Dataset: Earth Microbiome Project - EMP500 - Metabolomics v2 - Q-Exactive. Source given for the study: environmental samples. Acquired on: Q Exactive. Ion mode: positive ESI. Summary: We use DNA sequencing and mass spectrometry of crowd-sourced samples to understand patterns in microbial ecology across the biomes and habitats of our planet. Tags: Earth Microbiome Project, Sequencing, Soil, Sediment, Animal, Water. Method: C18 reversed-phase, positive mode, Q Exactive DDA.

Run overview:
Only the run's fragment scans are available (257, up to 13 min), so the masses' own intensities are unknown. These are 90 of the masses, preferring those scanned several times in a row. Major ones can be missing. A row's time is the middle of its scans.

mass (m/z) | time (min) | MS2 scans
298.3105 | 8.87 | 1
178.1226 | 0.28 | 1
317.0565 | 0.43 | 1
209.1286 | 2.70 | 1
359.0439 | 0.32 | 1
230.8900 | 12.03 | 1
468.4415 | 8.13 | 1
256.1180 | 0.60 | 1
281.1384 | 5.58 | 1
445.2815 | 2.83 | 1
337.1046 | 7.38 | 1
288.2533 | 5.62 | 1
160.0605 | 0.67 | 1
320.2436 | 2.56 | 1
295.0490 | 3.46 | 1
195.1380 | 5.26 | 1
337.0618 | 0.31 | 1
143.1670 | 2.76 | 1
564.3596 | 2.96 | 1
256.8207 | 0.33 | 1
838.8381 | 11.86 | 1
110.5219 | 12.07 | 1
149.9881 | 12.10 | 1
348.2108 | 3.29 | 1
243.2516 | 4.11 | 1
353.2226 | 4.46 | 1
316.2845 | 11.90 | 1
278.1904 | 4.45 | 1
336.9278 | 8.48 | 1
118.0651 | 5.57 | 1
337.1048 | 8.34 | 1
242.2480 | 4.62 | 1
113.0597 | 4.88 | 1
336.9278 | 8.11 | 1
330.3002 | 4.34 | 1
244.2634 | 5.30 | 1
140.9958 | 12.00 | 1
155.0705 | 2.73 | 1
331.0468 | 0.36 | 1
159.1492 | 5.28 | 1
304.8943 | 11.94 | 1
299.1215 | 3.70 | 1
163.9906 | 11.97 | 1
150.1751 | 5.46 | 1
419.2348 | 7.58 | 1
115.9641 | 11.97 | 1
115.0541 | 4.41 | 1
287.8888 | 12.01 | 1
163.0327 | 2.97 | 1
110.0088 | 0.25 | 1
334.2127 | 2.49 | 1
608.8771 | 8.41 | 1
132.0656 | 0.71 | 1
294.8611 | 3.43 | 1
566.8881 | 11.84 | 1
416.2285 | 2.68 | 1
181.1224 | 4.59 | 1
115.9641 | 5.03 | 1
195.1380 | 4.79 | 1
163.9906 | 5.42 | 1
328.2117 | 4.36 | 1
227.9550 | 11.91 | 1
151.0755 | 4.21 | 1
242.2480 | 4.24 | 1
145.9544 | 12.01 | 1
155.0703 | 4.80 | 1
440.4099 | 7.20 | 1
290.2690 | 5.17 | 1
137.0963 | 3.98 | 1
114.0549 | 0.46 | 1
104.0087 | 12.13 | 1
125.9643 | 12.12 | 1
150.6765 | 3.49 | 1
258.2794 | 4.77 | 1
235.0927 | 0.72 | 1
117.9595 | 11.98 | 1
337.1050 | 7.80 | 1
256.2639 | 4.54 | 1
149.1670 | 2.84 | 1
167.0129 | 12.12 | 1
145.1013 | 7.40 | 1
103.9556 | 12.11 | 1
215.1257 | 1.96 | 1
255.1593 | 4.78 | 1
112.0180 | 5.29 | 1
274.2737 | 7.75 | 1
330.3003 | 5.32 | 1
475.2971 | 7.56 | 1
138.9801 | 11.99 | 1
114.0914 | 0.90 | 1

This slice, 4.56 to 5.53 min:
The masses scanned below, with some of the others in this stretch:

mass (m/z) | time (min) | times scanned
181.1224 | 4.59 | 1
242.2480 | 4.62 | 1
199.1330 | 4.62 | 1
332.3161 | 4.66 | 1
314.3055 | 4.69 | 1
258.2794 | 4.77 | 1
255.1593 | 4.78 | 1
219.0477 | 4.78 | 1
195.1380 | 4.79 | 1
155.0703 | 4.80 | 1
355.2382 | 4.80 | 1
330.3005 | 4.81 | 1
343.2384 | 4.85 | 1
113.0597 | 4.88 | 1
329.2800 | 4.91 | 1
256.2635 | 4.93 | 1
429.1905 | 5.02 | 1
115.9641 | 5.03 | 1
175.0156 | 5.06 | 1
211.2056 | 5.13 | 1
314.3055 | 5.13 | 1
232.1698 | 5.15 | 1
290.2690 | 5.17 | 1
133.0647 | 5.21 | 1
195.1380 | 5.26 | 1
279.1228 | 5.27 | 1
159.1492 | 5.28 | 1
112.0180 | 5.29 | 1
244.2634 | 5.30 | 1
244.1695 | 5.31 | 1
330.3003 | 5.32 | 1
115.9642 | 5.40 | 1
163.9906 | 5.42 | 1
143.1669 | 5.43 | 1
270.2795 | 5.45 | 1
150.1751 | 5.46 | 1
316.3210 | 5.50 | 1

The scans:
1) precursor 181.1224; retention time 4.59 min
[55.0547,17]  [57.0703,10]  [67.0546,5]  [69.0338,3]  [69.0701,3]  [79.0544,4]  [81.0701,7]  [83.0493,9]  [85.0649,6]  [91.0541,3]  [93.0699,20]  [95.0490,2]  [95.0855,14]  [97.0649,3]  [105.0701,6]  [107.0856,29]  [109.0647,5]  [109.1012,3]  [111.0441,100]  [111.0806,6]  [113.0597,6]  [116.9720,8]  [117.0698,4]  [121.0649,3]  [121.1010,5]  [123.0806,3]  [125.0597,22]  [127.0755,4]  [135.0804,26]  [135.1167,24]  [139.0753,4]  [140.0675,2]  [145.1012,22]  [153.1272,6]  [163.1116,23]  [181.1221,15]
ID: Assigned product ions: 111.0441 C6H7O2+, 107.0856 C8H11+. Likely formula C11H16O2 ([M+H]+, ion C11H17O2+).

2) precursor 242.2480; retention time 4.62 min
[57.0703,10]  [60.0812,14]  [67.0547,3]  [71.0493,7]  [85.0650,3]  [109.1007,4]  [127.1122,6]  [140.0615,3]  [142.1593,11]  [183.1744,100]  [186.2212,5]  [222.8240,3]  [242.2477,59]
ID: Assigned ions: 183.1744 C12H23O+, 60.0812 C3H10N+. Likely formula C15H32NO ([M]+, ion C15H32NO+).
Structure candidates for C15H32NO [M]+, most likely first:
0.20 CCCCCCCC(=O)CCCC[N+](C)(C)C (in silico)
0.80 none of these

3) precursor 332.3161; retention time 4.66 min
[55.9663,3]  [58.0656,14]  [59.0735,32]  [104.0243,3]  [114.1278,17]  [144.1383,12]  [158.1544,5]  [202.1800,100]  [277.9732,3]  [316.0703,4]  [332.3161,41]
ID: Fragments: 202.1800 C11H24NO2+, 114.1278 C7H16N+, 58.0656 C3H8N+. The ion is C19H42NO3+.

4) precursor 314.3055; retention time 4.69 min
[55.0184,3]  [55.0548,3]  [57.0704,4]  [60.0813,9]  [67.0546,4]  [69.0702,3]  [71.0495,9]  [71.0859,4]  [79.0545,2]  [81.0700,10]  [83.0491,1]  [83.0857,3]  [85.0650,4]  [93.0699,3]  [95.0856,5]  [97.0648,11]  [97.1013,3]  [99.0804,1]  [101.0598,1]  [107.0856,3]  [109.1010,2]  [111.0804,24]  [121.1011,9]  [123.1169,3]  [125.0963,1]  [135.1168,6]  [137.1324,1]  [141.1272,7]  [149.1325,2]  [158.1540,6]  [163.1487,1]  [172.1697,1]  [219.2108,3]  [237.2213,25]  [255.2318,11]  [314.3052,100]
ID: Assigned ions: 237.2213 C16H29O+, 111.0804 C7H11O+, 97.0648 C6H9O+. The ion is C19H40NO2+.

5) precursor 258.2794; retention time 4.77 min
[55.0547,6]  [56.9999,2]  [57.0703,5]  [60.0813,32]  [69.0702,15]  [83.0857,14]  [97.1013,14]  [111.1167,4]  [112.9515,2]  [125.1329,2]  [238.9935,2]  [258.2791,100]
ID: Assigned product ions: 97.1013 C7H13+, 83.0857 C6H11+, 69.0702 C5H9+, 60.0813 C3H10N+, 57.0703 C4H9+, 55.0547 C4H7+. The ion is C16H36NO+.

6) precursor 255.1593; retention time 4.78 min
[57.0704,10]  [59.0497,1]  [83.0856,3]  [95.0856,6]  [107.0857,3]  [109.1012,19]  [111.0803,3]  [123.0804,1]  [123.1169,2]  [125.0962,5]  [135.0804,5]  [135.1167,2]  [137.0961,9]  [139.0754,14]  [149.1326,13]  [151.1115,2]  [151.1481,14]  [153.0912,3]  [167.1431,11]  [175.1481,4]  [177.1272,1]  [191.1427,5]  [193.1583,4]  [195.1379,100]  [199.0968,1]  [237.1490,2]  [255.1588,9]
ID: Fragments: 195.1379 C12H19O2+, 109.1012 C8H13+. The ion is C14H23O4+.

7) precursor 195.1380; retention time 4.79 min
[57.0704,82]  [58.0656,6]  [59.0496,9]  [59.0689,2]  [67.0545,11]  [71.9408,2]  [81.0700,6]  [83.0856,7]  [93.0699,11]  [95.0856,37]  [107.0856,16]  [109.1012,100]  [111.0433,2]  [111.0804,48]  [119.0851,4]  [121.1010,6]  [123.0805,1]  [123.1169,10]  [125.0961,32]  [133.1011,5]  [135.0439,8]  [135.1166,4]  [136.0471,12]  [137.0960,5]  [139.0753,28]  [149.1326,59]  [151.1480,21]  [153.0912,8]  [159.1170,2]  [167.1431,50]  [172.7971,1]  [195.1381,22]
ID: Fragments: 109.1012 C8H13+, 57.0704 C4H9+. The ion is C12H19O2+.

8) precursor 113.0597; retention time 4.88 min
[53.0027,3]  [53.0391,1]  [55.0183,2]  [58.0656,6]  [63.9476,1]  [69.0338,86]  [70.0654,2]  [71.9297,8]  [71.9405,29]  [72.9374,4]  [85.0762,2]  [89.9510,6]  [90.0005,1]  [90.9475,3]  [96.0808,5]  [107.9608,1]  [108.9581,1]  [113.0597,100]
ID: The ion is C6H9O2+.
Structure candidates for C6H10O3 [M+H-H2O]+, most likely first:
0.43 (Hydroxyethyl)methacrylate, C=C(C)C(=O)OCCO
0.57 none of these

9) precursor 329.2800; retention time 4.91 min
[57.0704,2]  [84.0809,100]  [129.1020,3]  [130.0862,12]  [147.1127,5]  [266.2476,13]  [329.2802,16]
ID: Fragment formulas: 266.2476 C17H32NO+, 147.1127 C6H15N2O2+, 130.0862 C6H12NO2+, 129.1020 C6H13N2O+, 84.0809 C5H10N+. Lauroyl Lysine, C18H36N2O3, [M+H]+, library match (level 2). SMILES CCCCCCCCCCCC(=O)NCCCCC(N)C(=O)O Chain isomers are possible.

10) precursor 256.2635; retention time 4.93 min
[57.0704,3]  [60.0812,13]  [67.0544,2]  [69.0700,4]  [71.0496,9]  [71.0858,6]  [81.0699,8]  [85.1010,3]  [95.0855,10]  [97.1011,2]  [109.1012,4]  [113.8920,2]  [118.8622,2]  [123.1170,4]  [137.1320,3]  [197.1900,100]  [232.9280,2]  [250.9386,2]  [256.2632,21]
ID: Assigned ions: 197.1900 C13H25O+, 95.0855 C7H11+, 71.0496 C4H7O+, 60.0812 C3H10N+. Likely formula C16H34NO ([M]+, ion C16H34NO+).
Structure candidates for C16H34NO [M]+, most likely first:
0.19 CCCCCCCCCC(=O)CCC[N+](C)(C)C (in silico)
0.81 none of these

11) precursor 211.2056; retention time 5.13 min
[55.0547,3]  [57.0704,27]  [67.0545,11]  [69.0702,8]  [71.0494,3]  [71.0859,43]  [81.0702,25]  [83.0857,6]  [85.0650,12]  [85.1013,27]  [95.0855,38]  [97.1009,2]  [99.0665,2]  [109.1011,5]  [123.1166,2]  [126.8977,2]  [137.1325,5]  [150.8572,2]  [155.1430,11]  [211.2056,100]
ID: Fragment formulas: 95.0855 C7H11+, 85.1013 C6H13+, 71.0859 C5H11+. The ion is C14H27O+.

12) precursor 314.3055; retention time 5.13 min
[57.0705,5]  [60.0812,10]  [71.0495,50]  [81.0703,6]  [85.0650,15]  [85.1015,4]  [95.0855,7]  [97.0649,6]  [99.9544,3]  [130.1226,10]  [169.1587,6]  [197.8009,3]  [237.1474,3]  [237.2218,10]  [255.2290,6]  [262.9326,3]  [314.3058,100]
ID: Assigned product ions: 237.2218 C16H29O+, 130.1226 C7H16NO+, 95.0855 C7H11+, 85.0650 C5H9O+, 71.0495 C4H7O+, 60.0812 C3H10N+. The ion is C19H40NO2+.

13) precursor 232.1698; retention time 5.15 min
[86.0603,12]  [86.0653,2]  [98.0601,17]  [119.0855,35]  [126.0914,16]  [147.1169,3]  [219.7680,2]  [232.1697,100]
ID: Peaks explained: 119.0855 C9H11+, 98.0601 C5H8NO+. Likely formula C15H21NO ([M+H]+, ion C15H22NO+).

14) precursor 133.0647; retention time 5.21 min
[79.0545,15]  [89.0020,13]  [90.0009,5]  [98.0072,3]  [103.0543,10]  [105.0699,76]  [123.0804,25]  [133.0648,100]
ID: Assigned product ions: 105.0699 C8H9+, 103.0543 C8H7+, 79.0545 C6H7+. The ion is C9H9O+. Likely class: Benzene and substituted derivatives.

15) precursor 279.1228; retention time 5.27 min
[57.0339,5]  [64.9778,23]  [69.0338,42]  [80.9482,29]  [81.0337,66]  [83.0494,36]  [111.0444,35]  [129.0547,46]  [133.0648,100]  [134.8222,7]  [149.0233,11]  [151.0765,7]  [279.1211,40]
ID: Assigned product ions: 133.0648 C9H9O+, 129.0547 C6H9O3+, 81.0337 C5H5O+. The ion is C15H19O5+.

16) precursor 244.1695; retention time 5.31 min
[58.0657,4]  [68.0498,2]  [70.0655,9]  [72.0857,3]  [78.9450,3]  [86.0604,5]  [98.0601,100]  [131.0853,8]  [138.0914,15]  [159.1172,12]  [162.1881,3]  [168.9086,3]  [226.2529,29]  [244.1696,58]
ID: Assigned product ions: 159.1172 C12H15+, 138.0914 C8H12NO+, 98.0601 C5H8NO+. Ion formula probably C16H22NO+.

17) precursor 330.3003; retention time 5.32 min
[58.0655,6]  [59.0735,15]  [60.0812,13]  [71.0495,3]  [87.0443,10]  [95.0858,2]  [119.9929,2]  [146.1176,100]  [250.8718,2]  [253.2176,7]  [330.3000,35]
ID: Assigned product ions: 146.1176 C7H16NO2+, 87.0443 C4H7O2+, 60.0812 C3H10N+. Likely formula C19H40NO3 ([M]+, ion C19H40NO3+).

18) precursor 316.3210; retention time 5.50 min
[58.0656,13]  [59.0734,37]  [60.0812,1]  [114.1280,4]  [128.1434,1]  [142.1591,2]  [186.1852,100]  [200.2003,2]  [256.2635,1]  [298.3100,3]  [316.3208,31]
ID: Peaks explained: 186.1852 C11H24NO+, 58.0656 C3H8N+. The ion is C19H42NO2+.

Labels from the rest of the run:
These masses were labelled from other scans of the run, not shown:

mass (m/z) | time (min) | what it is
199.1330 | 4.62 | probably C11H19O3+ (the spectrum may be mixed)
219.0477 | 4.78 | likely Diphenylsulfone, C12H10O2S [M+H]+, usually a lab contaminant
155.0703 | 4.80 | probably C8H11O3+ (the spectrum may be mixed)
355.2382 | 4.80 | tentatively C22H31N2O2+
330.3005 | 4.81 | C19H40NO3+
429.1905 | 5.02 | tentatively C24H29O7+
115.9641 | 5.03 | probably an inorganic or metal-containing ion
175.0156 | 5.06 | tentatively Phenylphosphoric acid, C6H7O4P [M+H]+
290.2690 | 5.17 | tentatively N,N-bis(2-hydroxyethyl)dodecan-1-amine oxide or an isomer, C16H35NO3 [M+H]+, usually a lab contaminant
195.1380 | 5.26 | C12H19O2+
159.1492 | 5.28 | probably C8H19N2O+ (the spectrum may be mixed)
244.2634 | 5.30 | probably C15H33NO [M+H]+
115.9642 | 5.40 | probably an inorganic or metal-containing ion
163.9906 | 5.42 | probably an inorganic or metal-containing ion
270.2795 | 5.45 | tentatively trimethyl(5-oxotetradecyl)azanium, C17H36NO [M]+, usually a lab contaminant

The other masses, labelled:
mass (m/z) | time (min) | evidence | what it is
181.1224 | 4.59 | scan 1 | probably C11H16O2 [M+H]+
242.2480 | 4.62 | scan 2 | probably C15H32NO [M]+
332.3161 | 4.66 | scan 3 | C19H42NO3+
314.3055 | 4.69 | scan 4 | C19H40NO2+
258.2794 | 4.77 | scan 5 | C16H36NO+
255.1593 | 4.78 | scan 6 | C14H23O4+
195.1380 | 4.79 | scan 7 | C12H19O2+
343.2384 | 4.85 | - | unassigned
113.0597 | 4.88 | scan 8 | C6H9O2+
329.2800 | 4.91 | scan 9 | putatively Lauroyl Lysine or an isomer, C18H36N2O3 [M+H]+
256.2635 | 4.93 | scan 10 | probably C16H34NO [M]+
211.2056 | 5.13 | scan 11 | C14H27O+
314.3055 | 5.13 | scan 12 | C19H40NO2+
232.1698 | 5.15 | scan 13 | probably C15H21NO [M+H]+
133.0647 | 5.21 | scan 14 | C9H9O+
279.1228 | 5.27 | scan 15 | C15H19O5+
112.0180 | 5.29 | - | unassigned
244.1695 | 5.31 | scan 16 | tentatively C16H22NO+
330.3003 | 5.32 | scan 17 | probably C19H40NO3 [M]+
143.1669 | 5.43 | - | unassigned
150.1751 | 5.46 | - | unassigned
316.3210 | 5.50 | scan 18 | C19H42NO2+